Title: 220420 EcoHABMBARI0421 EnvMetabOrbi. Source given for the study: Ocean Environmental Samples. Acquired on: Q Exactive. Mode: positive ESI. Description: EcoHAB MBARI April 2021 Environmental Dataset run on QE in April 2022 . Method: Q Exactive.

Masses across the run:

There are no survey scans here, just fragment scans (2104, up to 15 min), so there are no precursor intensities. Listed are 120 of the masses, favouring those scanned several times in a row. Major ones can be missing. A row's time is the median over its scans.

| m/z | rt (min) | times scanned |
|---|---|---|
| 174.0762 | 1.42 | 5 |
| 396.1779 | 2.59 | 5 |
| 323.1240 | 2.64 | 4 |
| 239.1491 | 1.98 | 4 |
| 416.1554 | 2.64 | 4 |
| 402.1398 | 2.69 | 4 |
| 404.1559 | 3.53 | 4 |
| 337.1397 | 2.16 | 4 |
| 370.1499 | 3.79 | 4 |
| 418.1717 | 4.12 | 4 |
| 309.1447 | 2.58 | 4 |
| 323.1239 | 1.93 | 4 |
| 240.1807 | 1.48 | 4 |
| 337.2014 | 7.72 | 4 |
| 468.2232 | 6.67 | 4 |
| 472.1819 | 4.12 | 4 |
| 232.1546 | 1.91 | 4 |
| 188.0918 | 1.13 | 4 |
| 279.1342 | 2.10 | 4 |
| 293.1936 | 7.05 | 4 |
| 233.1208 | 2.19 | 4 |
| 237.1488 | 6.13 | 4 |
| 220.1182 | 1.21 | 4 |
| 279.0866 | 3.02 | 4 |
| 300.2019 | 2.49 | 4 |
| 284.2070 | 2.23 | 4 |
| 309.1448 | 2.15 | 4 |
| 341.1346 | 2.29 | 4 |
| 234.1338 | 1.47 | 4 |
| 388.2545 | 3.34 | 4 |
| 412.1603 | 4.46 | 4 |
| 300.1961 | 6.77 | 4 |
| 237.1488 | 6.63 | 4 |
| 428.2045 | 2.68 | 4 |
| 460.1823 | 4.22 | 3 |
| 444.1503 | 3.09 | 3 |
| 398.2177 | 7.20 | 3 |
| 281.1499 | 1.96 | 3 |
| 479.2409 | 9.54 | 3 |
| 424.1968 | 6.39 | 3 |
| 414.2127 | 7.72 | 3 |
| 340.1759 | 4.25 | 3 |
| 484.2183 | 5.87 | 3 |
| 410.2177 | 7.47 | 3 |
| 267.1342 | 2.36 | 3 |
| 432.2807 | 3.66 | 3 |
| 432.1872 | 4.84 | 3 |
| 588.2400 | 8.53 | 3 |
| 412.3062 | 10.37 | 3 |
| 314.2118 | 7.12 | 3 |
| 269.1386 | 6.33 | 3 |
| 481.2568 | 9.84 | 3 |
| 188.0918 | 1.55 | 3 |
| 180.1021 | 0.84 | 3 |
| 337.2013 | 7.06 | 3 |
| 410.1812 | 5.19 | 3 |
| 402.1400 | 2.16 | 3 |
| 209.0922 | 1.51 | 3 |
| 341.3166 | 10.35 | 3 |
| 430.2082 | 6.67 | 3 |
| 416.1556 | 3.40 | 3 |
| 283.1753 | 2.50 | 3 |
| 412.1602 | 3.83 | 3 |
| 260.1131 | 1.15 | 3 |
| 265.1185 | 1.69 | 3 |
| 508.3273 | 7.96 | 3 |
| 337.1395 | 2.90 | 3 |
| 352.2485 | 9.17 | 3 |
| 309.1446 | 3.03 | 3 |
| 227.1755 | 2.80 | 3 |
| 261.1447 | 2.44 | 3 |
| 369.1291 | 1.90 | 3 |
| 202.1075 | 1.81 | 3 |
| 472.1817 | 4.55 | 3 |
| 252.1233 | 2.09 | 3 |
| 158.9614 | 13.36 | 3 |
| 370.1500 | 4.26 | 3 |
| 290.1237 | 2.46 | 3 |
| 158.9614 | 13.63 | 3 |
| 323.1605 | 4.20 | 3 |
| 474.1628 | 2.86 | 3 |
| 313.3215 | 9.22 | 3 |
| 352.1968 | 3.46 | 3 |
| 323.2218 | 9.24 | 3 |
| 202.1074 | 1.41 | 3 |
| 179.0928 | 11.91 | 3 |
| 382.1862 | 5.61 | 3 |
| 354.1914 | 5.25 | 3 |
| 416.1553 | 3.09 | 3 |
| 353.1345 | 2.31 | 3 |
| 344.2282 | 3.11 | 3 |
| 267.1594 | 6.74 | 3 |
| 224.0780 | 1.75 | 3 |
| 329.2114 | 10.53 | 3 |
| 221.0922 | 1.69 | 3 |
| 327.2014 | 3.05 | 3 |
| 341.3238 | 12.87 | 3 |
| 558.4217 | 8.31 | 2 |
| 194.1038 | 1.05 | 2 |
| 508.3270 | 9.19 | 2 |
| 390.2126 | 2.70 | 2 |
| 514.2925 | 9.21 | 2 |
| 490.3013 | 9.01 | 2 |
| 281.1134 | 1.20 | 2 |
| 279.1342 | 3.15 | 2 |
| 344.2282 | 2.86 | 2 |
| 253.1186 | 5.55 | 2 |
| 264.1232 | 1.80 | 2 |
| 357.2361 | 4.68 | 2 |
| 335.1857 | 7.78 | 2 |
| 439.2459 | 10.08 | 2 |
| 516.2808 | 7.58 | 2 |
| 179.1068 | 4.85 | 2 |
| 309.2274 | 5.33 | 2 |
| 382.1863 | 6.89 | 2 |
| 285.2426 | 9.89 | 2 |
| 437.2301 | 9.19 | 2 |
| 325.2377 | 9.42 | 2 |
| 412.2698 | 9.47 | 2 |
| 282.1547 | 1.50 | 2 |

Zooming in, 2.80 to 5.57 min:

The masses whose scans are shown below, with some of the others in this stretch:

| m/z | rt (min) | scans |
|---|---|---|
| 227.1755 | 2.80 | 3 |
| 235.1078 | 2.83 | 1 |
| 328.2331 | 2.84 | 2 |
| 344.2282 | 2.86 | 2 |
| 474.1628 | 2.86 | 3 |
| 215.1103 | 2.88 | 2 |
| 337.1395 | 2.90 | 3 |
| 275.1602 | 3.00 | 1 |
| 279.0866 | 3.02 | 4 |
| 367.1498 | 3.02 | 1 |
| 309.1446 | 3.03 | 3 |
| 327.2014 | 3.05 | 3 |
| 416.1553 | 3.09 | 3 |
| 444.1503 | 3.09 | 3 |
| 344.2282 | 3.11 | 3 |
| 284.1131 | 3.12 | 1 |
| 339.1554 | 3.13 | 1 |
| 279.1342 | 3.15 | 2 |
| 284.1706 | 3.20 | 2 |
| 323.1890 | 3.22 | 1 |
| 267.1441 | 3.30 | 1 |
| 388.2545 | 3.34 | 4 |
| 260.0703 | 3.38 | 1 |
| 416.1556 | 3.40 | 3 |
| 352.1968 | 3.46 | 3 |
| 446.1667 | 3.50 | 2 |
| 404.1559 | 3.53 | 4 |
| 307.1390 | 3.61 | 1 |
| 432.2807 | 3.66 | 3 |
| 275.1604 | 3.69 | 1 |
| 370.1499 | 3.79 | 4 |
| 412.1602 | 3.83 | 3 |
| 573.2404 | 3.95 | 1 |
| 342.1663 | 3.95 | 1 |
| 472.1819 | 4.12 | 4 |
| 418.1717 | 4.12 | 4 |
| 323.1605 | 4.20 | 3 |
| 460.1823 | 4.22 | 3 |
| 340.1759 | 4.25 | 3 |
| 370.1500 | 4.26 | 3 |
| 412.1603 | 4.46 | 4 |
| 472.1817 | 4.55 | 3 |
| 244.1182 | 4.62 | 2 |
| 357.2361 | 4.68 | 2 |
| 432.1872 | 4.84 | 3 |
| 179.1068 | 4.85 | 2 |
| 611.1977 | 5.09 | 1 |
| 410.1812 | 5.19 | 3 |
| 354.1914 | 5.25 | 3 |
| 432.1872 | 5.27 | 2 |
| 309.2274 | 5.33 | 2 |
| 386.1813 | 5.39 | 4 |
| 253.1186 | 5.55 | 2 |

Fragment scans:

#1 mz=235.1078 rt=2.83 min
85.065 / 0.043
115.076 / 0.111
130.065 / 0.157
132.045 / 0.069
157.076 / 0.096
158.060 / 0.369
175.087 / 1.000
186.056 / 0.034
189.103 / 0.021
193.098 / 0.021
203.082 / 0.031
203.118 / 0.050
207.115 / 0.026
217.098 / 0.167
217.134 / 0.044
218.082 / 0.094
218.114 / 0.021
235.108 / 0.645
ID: Ion formula C12H15N2O3+; adduct and structure open.
Peak assignments: m/z 85.065 C5H9O+ (C7H6N2O2 lost); m/z 115.076 C6H11O2+ (C6H4N2O lost); m/z 130.065 C9H8N+ (C3H7NO3 lost); m/z 132.045 C8H6NO+ (C4H9NO2 lost); m/z 157.076 C10H9N2+ (C2H6O3 lost); m/z 158.060 C10H8NO+ (C2H7NO2 lost); m/z 175.087 C10H11N2O+ (C2H4O2 lost); m/z 217.098 C12H13N2O2+ (H2O lost); m/z 218.082 C12H12NO3+ (NH3 lost); m/z 235.108 C12H15N2O3+ (precursor)

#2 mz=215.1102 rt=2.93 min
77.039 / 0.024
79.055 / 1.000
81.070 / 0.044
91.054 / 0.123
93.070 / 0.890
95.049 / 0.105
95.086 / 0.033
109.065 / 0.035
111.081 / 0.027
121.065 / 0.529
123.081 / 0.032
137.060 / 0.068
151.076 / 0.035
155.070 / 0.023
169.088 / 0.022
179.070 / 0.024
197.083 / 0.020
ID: Ion formula probably C11H19O2S+.
Peak assignments: m/z 79.055 C6H7+ (C5H12O2S lost); m/z 81.070 C6H9+ (C5H10O2S lost); m/z 91.054 C7H7+; m/z 93.070 C7H9+ (C4H10O2S lost); m/z 95.049 C6H7O+ (C5H12OS lost); m/z 121.065 C8H9O+; m/z 137.060 C8H9O2+

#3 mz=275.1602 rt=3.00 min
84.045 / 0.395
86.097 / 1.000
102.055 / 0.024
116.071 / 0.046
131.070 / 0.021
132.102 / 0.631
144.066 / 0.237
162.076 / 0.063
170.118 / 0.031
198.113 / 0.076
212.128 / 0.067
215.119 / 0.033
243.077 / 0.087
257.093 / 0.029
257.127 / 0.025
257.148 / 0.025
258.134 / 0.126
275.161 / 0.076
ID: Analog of gamma-Glutamylleucine (CC(C)CC(NC(=O)CCC(N)C(=O)O)C(=O)O); mass difference +14.0157, +CH2. So [M+H]+ of C12H22N2O5. Suggests one more CH2 (methylated form or homolog). The link is tentative.
Peak assignments: m/z 84.045 C4H6NO+ (C8H17NO4 lost); m/z 86.097 C5H12N+ (C7H11NO5 lost); m/z 102.055 C4H8NO2+ (C8H15NO3 lost); m/z 116.071 C5H10NO2+ (C7H13NO3 lost); m/z 132.102 C6H14NO2+ (C6H9NO3 lost); m/z 144.066 C6H10NO3+ (C6H13NO2 lost); m/z 170.118 C9H16NO2+ (C3H7NO3 lost); m/z 198.113 C10H16NO3+ (C2H7NO2 lost); m/z 212.128 C11H18NO3+ (CH5NO2 lost); m/z 258.134 C12H20NO5+ (NH3 lost); m/z 275.161 C12H23N2O5+ (precursor)

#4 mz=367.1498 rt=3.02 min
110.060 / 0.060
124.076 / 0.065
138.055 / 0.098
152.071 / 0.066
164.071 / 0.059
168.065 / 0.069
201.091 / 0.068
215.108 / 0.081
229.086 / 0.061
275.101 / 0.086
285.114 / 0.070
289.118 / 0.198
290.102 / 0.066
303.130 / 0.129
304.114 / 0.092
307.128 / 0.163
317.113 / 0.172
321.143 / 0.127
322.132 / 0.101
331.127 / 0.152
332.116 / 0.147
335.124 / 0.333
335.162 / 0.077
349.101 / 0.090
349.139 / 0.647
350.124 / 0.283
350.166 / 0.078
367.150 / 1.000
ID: Ion formula C17H23N2O7+; adduct and structure open.
Peak assignments: m/z 110.060 C6H8NO+; m/z 124.076 C7H10NO+; m/z 138.055 C7H8NO2+; m/z 152.071 C8H10NO2+; m/z 164.071 C9H10NO2+; m/z 168.065 C8H10NO3+ (C9H13NO4 lost); m/z 201.091 C13H13O2+ (C4H10N2O5 lost); m/z 215.108 C14H15O2+ (C3H8N2O5 lost); m/z 229.086 C14H13O3+ (C3H10N2O4 lost); m/z 275.101 C11H17NO7+•; m/z 289.118 C15H17N2O4+ (C2H6O3 lost); m/z 290.102 C15H16NO5+ (C2H7NO2 lost); m/z 317.113 C16H17N2O5+; m/z 335.124 C16H19N2O6+ (CH4O lost); m/z 349.139 C17H21N2O6+ (H2O lost); m/z 350.124 C17H20NO7+ (NH3 lost); m/z 367.150 C17H23N2O7+ (precursor)

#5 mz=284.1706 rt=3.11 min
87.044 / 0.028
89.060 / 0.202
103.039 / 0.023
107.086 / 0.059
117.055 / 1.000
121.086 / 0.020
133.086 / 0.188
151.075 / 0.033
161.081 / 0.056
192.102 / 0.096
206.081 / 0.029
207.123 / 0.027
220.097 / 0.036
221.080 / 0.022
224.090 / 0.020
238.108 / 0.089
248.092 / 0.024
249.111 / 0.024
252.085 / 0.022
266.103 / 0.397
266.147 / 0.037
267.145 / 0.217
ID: Likely formula C11H22O7 ([M+NH4]+, ion C11H26NO7+).
Peak assignments: m/z 89.060 C4H9O2+ (C7H17NO5 lost); m/z 107.086 C8H11+; m/z 117.055 C5H9O3+; m/z 133.086 C6H13O3+ (C5H13NO4 lost); m/z 267.145 C11H23O7+ (NH3 lost)

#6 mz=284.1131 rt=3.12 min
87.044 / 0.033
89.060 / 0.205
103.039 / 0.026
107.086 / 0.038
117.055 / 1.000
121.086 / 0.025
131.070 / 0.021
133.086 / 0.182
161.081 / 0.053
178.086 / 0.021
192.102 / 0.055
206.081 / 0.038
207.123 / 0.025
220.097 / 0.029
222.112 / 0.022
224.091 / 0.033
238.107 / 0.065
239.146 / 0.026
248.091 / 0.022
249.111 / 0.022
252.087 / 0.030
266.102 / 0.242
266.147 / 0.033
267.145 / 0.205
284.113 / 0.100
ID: Ion formula C13H18NO6+; adduct and structure open.
Peak assignments: m/z 89.060 C4H9O2+ (C9H9NO4 lost); m/z 117.055 C5H9O3+ (C8H9NO3 lost); m/z 133.086 C6H13O3+ (C7H5NO3 lost); m/z 161.081 C7H13O4+ (C6H5NO2 lost); m/z 192.102 C11H14NO2+ (C2H4O4 lost); m/z 238.107 C12H16NO4+ (CH2O2 lost); m/z 266.102 C13H16NO5+ (H2O lost); m/z 284.113 C13H18NO6+ (precursor)

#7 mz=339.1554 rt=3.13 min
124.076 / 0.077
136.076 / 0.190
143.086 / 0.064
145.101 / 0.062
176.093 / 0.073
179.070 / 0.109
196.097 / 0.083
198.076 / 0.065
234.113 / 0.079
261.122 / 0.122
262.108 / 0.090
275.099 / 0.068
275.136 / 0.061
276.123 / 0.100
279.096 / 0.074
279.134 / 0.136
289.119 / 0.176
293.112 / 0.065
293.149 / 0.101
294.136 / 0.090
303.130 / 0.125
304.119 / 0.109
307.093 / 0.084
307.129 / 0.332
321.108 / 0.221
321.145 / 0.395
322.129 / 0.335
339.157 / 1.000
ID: Ion formula C16H23N2O6+; adduct and structure open.
Peak assignments: m/z 124.076 C7H10NO+; m/z 136.076 C8H10NO+; m/z 143.086 C11H11+ (C5H12N2O6 lost); m/z 145.101 C11H13+ (C5H10N2O6 lost); m/z 176.093 C7H14NO4+ (C9H9NO2 lost); m/z 179.070 C10H11O3+ (C6H12N2O3 lost); m/z 196.097 C10H14NO3+ (C6H9NO3 lost); m/z 198.076 C9H12NO4+ (C7H11NO2 lost); m/z 234.113 C13H16NO3+ (C3H7NO3 lost); m/z 262.108 C14H16NO4+ (C2H7NO2 lost); m/z 276.123 C15H18NO4+ (CH5NO2 lost); m/z 279.134 C14H19N2O4+ (C2H4O2 lost); m/z 289.119 C15H17N2O4+; m/z 293.149 C15H21N2O4+ (CH2O2 lost); m/z 307.129 C15H19N2O5+ (CH4O lost); m/z 321.145 C16H21N2O5+ (H2O lost); m/z 322.129 C16H20NO6+ (NH3 lost); m/z 339.157 C16H23N2O6+ (precursor)

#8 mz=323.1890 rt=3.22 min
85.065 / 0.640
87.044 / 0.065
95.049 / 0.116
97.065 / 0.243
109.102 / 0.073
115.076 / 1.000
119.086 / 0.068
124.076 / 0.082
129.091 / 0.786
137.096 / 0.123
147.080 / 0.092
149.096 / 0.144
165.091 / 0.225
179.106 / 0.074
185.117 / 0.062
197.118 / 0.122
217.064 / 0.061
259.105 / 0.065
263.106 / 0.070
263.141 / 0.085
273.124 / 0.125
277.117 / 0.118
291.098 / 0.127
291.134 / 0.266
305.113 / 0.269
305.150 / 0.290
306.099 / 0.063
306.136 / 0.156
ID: Small ions: 149.096 C10H13O+, 137.096 C9H13O+, 129.091 C7H13O2+, 124.076 C7H10NO+, 119.086 C9H11+, 115.076 C6H11O2+, 109.102 C8H13+, 97.065 C6H9O+, 95.049 C6H7O+, 87.044 C4H7O2+, 85.065 C5H9O+. Candidate ion formulas, none certain: C15H31O5S+, score 0.13. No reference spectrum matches.

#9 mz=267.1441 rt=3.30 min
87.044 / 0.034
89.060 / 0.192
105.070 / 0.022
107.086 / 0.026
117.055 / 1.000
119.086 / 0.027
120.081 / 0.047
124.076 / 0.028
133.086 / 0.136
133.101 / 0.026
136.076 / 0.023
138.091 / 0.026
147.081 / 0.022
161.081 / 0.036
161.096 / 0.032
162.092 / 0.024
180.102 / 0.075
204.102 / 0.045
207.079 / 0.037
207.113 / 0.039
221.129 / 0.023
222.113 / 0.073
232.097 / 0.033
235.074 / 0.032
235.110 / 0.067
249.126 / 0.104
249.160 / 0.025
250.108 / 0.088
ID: Likely formula C11H22O7 ([M+H]+, ion C11H23O7+). Class: Carboxylic acids and derivatives.
Structure candidates for C11H22O7 [M+H]+, most likely first: 0.22 COC(=O)COCCOCCOCCOCCO; 0.78 none of these
Peak assignments: m/z 89.060 C4H9O2+ (C7H14O5 lost); m/z 117.055 C5H9O3+ (C6H14O4 lost); m/z 133.086 C6H13O3+ (C5H10O4 lost)

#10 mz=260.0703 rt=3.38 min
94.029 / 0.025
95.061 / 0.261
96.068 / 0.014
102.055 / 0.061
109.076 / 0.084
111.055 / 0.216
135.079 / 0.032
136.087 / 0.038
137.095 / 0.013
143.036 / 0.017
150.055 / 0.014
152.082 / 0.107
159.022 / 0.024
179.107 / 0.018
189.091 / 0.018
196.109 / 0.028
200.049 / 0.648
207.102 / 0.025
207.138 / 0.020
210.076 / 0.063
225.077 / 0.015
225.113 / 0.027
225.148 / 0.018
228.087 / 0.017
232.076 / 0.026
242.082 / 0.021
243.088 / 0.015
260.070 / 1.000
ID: Likely formula C9H13N3O4S ([M+H]+, ion C9H14N3O4S+).
Peak assignments: m/z 95.061 C5H7N2+ (C4H7NO4S lost); m/z 102.055 C4H8NO2+ (C5H6N2O2S lost); m/z 109.076 C6H9N2+ (C3H5NO4S lost); m/z 111.055 C5H7N2O+ (C4H7NO3S lost); m/z 136.087 C7H10N3+ (C2H4O4S lost); m/z 152.082 C7H10N3O+ (C2H4O3S lost); m/z 200.049 C7H10N3O2S+ (C2H4O2 lost); m/z 260.070 C9H14N3O4S+ (precursor)

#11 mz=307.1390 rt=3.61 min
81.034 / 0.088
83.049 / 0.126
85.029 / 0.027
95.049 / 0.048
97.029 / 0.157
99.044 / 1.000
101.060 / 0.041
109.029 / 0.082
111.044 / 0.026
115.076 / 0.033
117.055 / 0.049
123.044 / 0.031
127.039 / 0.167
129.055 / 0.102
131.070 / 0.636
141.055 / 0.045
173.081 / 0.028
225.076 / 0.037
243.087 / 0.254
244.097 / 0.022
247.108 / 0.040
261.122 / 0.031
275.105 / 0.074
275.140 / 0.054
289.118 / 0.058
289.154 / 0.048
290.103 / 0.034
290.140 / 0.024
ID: Ion formula C13H23O8+; adduct and structure open.
Peak assignments: m/z 81.034 C5H5O+; m/z 83.049 C5H7O+; m/z 95.049 C6H7O+; m/z 97.029 C5H5O2+; m/z 99.044 C5H7O2+; m/z 101.060 C5H9O2+; m/z 109.029 C6H5O2+; m/z 117.055 C5H9O3+ (C8H14O5 lost); m/z 127.039 C6H7O3+ (C7H16O5 lost); m/z 129.055 C6H9O3+ (C7H14O5 lost); m/z 131.070 C6H11O3+ (C7H12O5 lost); m/z 141.055 C7H9O3+ (C6H14O5 lost); m/z 243.087 C11H15O6+

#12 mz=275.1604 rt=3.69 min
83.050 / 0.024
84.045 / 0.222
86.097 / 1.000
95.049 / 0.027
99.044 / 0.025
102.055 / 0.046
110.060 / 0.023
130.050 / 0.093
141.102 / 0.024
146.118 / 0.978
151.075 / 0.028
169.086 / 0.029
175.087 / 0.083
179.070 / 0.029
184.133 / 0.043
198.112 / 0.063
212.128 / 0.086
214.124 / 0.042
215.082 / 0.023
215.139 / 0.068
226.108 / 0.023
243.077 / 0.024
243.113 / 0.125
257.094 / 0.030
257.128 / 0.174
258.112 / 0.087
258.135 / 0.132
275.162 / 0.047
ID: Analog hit: gamma-Glutamylleucine | CC(C)CC(NC(=O)CCC(N)C(=O)O)C(=O)O | [M+H]+ | delta +14.0157 | +CH2. Ion C12H23N2O5+, neutral C12H22N2O5. The scaffold is a hypothesis.
Peak assignments: m/z 84.045 C4H6NO+ (C8H17NO4 lost); m/z 86.097 C5H12N+ (C7H11NO5 lost); m/z 102.055 C4H8NO2+ (C8H15NO3 lost); m/z 130.050 C5H8NO3+ (C7H15NO2 lost); m/z 146.118 C7H16NO2+ (C5H7NO3 lost); m/z 169.086 C9H13O3+ (C3H10N2O2 lost); m/z 184.133 C10H18NO2+ (C2H5NO3 lost); m/z 198.112 C10H16NO3+ (C2H7NO2 lost); m/z 212.128 C11H18NO3+ (CH5NO2 lost); m/z 258.135 C12H20NO5+ (NH3 lost); m/z 275.162 C12H23N2O5+ (precursor)

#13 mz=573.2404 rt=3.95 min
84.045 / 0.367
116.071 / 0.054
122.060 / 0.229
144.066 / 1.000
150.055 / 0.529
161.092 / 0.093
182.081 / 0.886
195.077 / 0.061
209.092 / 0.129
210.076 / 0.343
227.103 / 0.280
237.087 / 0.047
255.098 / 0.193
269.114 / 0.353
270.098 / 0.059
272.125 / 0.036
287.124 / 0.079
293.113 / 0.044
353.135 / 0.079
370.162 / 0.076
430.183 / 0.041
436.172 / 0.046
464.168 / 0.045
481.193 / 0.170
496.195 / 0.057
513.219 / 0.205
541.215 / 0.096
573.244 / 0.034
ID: Ion formula C24H37N4O12+; adduct and structure open. Class: Carboxylic acids and derivatives.
Peak assignments: m/z 84.045 C4H6NO+; m/z 116.071 C5H10NO2+; m/z 122.060 C7H8NO+; m/z 144.066 C6H10NO3+; m/z 150.055 C8H8NO2+; m/z 161.092 C6H13N2O3+; m/z 182.081 C9H12NO3+; m/z 195.077 C9H11N2O3+; m/z 209.092 C10H13N2O3+; m/z 210.076 C10H12NO4+; m/z 227.103 C10H15N2O4+; m/z 237.087 C11H13N2O4+; m/z 255.098 C11H15N2O5+; m/z 269.114 C12H17N2O5+; m/z 270.098 C12H16NO6+; m/z 287.124 C12H19N2O6+; m/z 293.113 C14H17N2O5+; m/z 353.135 C16H21N2O7+; m/z 370.162 C16H24N3O7+; m/z 430.183 C18H28N3O9+ (C6H9NO3 lost); m/z 436.172 C20H26N3O8+ (C4H11NO4 lost); m/z 481.193 C21H29N4O9+ (C3H8O3 lost); m/z 513.219 C22H33N4O10+ (C2H4O2 lost); m/z 541.215 C23H33N4O11+ (CH4O lost); m/z 573.244 C24H37N4O12+ (precursor)

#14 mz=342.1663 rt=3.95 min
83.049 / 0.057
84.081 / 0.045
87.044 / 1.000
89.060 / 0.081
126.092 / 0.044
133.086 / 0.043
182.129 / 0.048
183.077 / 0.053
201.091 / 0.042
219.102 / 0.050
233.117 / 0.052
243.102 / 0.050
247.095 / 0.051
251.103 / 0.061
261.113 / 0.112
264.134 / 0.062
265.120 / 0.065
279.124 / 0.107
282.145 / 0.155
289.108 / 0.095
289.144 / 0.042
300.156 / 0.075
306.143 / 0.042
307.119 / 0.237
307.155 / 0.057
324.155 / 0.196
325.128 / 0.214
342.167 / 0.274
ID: Formula only (level 4): C15H23N3O6, [M+H]+.
Peak assignments: m/z 83.049 C5H7O+; m/z 84.081 C5H10N+; m/z 87.044 C4H7O2+; m/z 89.060 C4H9O2+; m/z 126.092 C7H12NO+; m/z 133.086 C6H13O3+; m/z 182.129 C9H16N3O+ (C6H8O5 lost); m/z 183.077 C8H11N2O3+ (C7H13NO3 lost); m/z 201.091 C13H13O2+; m/z 219.102 C13H15O3+ (C2H9N3O3 lost); m/z 233.117 C14H17O3+ (CH7N3O3 lost); m/z 251.103 C12H15N2O4+ (C3H9NO2 lost); m/z 264.134 C13H18N3O3+ (C2H6O3 lost); m/z 282.145 C13H20N3O4+ (C2H4O2 lost); m/z 300.156 C13H22N3O5+ (C2H2O lost); m/z 324.155 C15H22N3O5+ (H2O lost); m/z 342.167 C15H24N3O6+ (precursor)

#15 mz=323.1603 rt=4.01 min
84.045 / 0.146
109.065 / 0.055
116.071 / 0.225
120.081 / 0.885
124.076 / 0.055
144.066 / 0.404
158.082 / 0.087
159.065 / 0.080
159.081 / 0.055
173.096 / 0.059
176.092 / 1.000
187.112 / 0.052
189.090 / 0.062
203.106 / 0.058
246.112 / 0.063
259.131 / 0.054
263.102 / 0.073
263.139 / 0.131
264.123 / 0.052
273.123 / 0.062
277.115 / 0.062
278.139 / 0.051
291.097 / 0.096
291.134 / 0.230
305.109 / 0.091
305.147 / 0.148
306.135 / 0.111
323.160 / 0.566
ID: Likely COC(=O)CCC(NC(=O)C(N)Cc1ccccc1)C(=O)OC or a close isomer (C16H22N2O5, [M+H]+). Class: Carboxylic acids and derivatives.
Peak assignments: m/z 84.045 C4H6NO+; m/z 109.065 C7H9O+; m/z 116.071 C5H10NO2+; m/z 120.081 C8H10N+; m/z 124.076 C7H10NO+ (C9H13NO4 lost); m/z 144.066 C6H10NO3+ (C10H13NO2 lost); m/z 158.082 C7H12NO3+ (C9H11NO2 lost); m/z 159.065 C7H11O4+ (C9H12N2O lost); m/z 159.081 C11H11O+ (C5H12N2O4 lost); m/z 173.096 C12H13O+ (C4H10N2O4 lost); m/z 176.092 C7H14NO4+ (C9H9NO lost); m/z 187.112 C13H15O+ (C3H8N2O4 lost); m/z 189.090 C12H13O2+ (C4H10N2O3 lost); m/z 246.112 C14H16NO3+ (C2H7NO2 lost); m/z 263.139 C14H19N2O3+ (C2H4O2 lost); m/z 264.123 C14H18NO4+ (C2H5NO lost); m/z 273.123 C15H17N2O3+; m/z 278.139 C15H20NO4+ (CH3NO lost); m/z 291.134 C15H19N2O4+ (CH4O lost); m/z 323.160 C16H23N2O5+ (precursor)

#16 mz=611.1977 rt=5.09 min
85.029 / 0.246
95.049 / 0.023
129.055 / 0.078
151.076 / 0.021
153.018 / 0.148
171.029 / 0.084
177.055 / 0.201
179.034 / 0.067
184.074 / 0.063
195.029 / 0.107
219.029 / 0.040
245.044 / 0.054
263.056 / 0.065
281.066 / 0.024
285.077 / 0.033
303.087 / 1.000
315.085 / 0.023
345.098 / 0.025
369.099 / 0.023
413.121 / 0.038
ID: [M+H]+ of C28H34O15; a weak lead is Hesperidin, COc1ccc(C2CC(=O)c3c(O)cc(OC4OC(COC5OC(C)C(O)C(O)C5O)C(O)C(O)C4O)cc3O2)cc1O or something close to it. Class: Flavonoids.
Peak assignments: m/z 85.029 C4H5O2+; m/z 129.055 C6H9O3+; m/z 153.018 C7H5O4+; m/z 171.029 C7H7O5+; m/z 177.055 C10H9O3+; m/z 179.034 C9H7O4+; m/z 195.029 C9H7O5+; m/z 219.029 C11H7O5+; m/z 245.044 C13H9O5+; m/z 303.087 C16H15O6+

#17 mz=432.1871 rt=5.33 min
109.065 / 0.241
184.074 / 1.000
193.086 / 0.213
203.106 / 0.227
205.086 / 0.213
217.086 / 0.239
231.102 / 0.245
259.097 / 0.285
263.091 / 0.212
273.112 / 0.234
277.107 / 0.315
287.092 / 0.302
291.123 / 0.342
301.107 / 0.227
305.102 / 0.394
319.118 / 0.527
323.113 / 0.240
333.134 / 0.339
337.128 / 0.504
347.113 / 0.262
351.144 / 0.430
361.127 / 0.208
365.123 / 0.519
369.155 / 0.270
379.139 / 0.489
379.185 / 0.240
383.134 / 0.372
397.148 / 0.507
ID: Candidate ion formulas, none certain: C19H30NO10+, score 0.81. The first would be C19H26O10 as [M+NH4]+. Under C19H30NO10+: fragments: 383.134 C18H23O9+, 379.139 C19H23O8+, 369.155 C18H25O8+, 365.123 C18H21O8+, 351.144 C18H23O7+, 347.113 C18H19O7+, 337.128 C17H21O7+, 333.134 C18H21O6+, 323.113 C16H19O7+, 319.118 C17H19O6+, 305.102 C16H17O6+, 301.107 C17H17O5+, 291.123 C16H19O5+, 287.092 C16H15O5+, 273.112 C16H17O4+, 231.102 C14H15O3+, 217.086 C13H13O3+, 205.086 C12H13O3+, 203.106 C13H15O2+, 193.086 C11H13O3+, 109.065 C7H9O+. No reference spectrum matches.

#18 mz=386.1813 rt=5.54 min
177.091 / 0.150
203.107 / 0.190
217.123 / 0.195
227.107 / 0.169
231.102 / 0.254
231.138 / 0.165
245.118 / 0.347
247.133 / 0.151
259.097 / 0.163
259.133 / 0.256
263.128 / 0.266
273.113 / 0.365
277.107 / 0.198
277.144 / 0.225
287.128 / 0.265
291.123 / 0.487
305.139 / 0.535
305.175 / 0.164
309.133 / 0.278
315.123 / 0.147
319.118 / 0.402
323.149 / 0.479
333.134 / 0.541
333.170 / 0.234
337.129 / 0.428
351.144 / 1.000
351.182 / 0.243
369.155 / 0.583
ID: Likely formula C18H24O8 ([M+NH4]+, ion C18H28NO8+).
Peak assignments: m/z 177.091 C11H13O2+; m/z 203.107 C13H15O2+ (C5H13NO6 lost); m/z 217.123 C14H17O2+ (C4H11NO6 lost); m/z 227.107 C15H15O2+; m/z 231.138 C15H19O2+ (C3H9NO6 lost); m/z 245.118 C15H17O3+; m/z 247.133 C15H19O3+ (C3H9NO5 lost); m/z 259.097 C15H15O4+; m/z 259.133 C16H19O3+; m/z 263.128 C15H19O4+ (C3H9NO4 lost); m/z 273.113 C16H17O4+; m/z 277.107 C15H17O5+; m/z 277.144 C16H21O4+ (C2H7NO4 lost); m/z 287.128 C17H19O4+; m/z 291.123 C16H19O5+; m/z 305.139 C17H21O5+; m/z 309.133 C16H21O6+ (C2H7NO2 lost); m/z 315.123 C18H19O5+; m/z 319.118 C17H19O6+; m/z 323.149 C17H23O6+ (CH5NO2 lost); m/z 333.134 C18H21O6+ (2 H2O + NH3 lost); m/z 337.129 C17H21O7+; m/z 351.144 C18H23O7+ (H2O + NH3 lost); m/z 369.155 C18H25O8+ (NH3 lost)

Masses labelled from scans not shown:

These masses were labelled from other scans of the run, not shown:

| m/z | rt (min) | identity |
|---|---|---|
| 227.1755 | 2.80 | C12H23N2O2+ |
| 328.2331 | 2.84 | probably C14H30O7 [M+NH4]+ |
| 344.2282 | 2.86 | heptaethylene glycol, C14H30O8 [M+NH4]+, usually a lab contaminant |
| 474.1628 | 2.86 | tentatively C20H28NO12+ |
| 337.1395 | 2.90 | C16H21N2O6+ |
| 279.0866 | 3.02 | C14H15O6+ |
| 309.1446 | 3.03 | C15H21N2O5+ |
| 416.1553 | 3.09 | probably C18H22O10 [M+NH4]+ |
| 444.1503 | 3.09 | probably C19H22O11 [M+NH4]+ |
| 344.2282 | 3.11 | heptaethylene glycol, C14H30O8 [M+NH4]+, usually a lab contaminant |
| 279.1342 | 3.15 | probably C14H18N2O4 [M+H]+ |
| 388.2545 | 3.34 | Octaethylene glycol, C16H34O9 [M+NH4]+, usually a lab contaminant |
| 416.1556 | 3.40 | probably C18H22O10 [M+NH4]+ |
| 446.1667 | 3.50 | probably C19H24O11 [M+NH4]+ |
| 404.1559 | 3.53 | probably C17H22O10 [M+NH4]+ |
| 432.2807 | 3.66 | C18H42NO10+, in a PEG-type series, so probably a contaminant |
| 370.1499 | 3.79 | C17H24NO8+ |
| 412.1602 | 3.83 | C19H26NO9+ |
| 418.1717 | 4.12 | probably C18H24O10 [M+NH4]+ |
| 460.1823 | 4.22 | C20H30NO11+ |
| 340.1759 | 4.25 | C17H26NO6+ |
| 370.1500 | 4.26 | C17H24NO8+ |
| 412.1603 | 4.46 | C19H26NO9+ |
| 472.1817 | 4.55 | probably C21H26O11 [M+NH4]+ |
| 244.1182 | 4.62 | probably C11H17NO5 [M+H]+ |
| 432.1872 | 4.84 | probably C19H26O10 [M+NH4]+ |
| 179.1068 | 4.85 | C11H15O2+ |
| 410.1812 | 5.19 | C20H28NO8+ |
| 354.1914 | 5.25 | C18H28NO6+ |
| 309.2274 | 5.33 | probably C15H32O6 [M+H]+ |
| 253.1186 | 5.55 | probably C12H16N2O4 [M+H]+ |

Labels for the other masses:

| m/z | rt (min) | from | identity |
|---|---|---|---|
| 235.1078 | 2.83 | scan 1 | C12H15N2O3+ |
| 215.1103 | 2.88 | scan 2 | tentatively C11H19O2S+ |
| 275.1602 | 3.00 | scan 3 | probably C12H22N2O5 [M+H]+ |
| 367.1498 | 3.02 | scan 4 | C17H23N2O7+ |
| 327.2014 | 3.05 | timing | probably [M+H]+ of the molecule that gives 344.2282 (heptaethylene glycol), usually a lab contaminant |
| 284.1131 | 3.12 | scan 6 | C13H18NO6+ |
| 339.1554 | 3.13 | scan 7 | C16H23N2O6+ |
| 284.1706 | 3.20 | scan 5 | probably C11H22O7 [M+NH4]+ |
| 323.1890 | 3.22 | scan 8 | no label |
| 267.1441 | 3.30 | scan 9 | probably C11H22O7 [M+H]+ |
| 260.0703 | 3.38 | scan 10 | probably C9H13N3O4S [M+H]+ |
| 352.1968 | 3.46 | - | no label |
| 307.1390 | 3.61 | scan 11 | C13H23O8+ |
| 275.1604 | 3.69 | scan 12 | probably C12H22N2O5 [M+H]+ |
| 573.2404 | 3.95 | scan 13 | C24H37N4O12+ |
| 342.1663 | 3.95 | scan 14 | probably C15H23N3O6 [M+H]+ |
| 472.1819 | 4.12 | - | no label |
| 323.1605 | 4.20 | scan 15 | likely COC(=O)CCC(NC(=O)C(N)Cc1ccccc1)C(=O)OC or an isomer, C16H22N2O5 [M+H]+ |
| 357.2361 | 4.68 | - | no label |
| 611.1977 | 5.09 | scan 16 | tentatively Hesperidin or an isomer, C28H34O15 [M+H]+ |
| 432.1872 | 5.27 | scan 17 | no label |
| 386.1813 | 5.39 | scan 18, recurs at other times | probably C18H24O8 [M+NH4]+ (perhaps background, or a peak's tail) |

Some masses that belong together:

- At 3.11 min, 2 masses probably come from one molecule, heptaethylene glycol (C14H30O8), usually a lab contaminant: 344.2282 [M+NH4]+ and 327.2014 [M+H]+.